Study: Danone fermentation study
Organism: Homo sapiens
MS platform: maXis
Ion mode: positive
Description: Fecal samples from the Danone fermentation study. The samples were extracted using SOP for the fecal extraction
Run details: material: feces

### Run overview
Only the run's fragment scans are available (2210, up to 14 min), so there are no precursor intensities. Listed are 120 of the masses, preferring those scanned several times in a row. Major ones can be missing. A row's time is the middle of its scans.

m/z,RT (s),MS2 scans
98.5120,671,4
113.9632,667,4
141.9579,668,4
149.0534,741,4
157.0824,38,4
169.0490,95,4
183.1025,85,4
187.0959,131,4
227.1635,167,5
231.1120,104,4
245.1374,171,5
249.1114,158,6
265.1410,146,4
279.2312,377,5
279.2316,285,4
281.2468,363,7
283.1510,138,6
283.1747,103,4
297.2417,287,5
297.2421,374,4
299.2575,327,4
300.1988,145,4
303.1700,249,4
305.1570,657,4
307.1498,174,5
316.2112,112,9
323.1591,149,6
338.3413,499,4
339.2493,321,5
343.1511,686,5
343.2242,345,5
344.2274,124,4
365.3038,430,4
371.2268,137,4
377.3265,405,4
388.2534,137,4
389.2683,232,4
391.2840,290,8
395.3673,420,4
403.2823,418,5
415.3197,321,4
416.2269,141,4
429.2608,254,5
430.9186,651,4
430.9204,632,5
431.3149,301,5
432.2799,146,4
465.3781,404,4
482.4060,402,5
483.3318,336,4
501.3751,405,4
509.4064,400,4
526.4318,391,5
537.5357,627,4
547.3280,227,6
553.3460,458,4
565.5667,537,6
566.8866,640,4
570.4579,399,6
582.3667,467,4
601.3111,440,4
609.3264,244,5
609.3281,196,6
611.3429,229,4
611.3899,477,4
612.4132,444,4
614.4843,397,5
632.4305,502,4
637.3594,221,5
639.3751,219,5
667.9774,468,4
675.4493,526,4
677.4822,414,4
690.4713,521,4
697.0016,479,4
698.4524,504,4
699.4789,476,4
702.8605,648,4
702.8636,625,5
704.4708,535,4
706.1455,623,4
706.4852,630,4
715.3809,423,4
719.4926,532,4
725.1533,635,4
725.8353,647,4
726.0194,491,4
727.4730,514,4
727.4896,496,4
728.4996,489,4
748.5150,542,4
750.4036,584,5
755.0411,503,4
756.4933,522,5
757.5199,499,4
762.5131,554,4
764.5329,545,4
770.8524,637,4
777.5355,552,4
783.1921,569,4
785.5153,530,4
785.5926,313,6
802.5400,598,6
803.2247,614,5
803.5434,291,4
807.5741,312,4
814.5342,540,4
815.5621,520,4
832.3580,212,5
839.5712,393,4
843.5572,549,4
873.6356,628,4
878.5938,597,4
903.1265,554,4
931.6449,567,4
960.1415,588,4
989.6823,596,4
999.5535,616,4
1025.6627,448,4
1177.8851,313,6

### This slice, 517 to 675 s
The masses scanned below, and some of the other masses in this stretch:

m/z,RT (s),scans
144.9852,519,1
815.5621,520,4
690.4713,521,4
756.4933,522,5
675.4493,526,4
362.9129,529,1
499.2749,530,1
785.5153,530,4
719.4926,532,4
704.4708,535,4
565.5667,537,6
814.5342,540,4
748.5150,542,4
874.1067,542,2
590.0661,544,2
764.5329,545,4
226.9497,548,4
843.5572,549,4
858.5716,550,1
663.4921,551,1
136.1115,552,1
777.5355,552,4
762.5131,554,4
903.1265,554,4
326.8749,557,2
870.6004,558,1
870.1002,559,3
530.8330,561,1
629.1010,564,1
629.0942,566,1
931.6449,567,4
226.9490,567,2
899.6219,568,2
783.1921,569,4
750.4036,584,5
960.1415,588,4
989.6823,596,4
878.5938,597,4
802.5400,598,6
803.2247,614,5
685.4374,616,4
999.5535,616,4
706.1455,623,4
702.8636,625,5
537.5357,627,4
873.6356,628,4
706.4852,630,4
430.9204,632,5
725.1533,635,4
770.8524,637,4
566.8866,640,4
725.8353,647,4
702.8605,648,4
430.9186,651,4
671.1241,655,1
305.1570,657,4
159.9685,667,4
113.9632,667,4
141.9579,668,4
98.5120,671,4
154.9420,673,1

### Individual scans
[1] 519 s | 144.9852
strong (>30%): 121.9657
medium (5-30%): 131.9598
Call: Ion formula probably C5H2N2NaS+. Much of the strong signal is not assigned to this ion.

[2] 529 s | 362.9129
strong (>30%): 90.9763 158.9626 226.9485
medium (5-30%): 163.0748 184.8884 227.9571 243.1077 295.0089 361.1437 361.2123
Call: Likely inorganic or metal-containing ion.

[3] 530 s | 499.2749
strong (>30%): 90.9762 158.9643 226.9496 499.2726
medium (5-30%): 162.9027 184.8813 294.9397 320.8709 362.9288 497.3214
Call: Unknown.

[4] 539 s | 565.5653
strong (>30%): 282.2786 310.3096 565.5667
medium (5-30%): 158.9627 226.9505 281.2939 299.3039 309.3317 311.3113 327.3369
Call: [M+H]+ of C36H72N2O2; probably N-[2-(hexadecanoylamino)ethyl]octadecanamide, CCCCCCCCCCCCCCCCCC(=O)NCCNC(=O)CCCCCCCCCCCCCCC or a near isomer. Likely class: Fatty Acyls. A better scan would help confirm this.

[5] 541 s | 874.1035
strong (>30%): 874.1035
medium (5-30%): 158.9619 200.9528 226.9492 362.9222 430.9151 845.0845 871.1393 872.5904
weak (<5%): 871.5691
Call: No annotation.

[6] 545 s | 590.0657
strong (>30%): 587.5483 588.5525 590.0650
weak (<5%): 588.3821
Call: Likely inorganic or metal-containing ion. A better scan would help confirm this.

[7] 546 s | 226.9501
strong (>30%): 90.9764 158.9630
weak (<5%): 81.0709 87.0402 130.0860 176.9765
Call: Likely salt cluster ion. A better scan would help confirm this.

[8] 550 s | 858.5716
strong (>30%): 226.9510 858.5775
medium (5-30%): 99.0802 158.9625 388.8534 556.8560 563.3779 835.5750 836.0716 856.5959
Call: Fragments with one fitting formula: 99.0802 C6H11O+.

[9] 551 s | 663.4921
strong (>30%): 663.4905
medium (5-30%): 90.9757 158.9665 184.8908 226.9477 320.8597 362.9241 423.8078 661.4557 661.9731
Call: Ion formula probably C36H68N2NaO7+. A better scan would help confirm this. Much of the strong signal is not assigned to this ion.

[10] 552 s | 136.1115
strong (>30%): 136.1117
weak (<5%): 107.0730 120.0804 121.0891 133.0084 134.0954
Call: Ion formula C9H14N+; adduct and structure open.

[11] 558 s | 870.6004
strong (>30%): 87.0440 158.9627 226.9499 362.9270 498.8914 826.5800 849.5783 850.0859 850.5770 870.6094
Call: Fragments with one fitting formula: 87.0440 C4H7O2+.

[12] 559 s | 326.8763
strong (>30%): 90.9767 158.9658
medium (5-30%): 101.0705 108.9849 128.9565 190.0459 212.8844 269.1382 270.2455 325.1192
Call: Likely inorganic or metal-containing ion.

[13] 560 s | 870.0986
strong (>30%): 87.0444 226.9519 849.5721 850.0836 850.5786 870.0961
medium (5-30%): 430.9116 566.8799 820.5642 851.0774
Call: Fragments with one fitting formula: 87.0444 C4H7O2+.

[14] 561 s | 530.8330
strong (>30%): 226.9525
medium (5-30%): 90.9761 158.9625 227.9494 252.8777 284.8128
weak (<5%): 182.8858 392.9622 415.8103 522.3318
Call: Likely inorganic or metal-containing ion.

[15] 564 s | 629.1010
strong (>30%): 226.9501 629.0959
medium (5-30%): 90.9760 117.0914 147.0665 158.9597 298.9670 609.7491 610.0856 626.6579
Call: Likely inorganic or metal-containing ion.

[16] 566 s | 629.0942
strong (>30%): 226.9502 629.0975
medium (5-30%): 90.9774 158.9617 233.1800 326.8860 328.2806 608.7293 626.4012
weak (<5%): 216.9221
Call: Likely inorganic or metal-containing ion.

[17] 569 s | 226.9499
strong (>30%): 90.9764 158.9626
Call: Likely salt cluster ion. A better scan would help confirm this.

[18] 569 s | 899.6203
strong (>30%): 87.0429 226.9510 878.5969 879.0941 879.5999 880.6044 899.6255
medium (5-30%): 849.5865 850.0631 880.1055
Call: Fragments with one fitting formula: 87.0429 C4H7O2+.

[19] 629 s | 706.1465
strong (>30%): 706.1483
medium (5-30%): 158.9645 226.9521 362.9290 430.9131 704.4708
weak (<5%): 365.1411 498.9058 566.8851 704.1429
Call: Formula only (level 4): ion C26H30F2N5O14S+; adduct uncertain.

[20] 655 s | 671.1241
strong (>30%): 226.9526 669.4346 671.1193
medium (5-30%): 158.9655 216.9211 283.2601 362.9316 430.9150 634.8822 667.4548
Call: Likely inorganic or metal-containing ion.

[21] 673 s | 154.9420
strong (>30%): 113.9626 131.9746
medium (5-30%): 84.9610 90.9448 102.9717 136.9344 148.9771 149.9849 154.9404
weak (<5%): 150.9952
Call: Likely inorganic or metal-containing ion.

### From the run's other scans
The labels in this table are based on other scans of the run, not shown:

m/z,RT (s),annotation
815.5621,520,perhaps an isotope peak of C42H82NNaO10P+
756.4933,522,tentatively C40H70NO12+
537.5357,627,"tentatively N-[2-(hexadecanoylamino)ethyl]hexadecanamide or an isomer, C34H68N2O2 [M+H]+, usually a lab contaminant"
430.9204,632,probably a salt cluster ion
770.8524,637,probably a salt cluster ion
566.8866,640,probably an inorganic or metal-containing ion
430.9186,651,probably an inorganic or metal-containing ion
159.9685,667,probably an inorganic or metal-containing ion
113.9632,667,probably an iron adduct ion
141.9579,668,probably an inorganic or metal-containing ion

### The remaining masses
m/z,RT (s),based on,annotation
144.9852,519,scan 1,tentatively C5H2N2NaS+ (the spectrum may be mixed)
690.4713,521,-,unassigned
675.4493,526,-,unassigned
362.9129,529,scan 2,probably an inorganic or metal-containing ion
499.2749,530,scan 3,unassigned
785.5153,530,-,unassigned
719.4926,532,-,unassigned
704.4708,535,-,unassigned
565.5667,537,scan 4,"likely N-[2-(hexadecanoylamino)ethyl]octadecanamide or an isomer, C36H72N2O2 [M+H]+, usually a lab contaminant"
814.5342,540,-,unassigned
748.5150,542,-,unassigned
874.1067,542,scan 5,unassigned
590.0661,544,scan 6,probably an inorganic or metal-containing ion
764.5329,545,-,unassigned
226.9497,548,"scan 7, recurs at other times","probably a salt cluster ion (perhaps background, or a peak's tail)"
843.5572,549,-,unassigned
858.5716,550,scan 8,unassigned
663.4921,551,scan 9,tentatively C36H68N2NaO7+ (the spectrum may be mixed)
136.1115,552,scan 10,probably C9H14N+
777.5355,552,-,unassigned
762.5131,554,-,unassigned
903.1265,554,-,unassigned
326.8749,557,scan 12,probably an inorganic or metal-containing ion
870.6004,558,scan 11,unassigned
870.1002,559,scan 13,unassigned
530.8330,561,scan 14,probably an inorganic or metal-containing ion
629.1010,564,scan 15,probably an inorganic or metal-containing ion
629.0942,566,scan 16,probably an inorganic or metal-containing ion
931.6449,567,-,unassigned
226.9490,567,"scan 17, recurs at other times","probably a salt cluster ion (perhaps background, or a peak's tail)"
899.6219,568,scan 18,unassigned
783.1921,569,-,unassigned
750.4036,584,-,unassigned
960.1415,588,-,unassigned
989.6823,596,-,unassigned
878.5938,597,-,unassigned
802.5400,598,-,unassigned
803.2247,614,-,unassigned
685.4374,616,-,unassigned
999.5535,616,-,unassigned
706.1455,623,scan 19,C26H30F2N5O14S+
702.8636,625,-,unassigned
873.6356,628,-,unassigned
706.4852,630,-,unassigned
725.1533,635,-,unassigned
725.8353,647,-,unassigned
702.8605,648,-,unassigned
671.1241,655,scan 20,probably an inorganic or metal-containing ion
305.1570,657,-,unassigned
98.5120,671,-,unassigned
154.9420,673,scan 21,probably an inorganic or metal-containing ion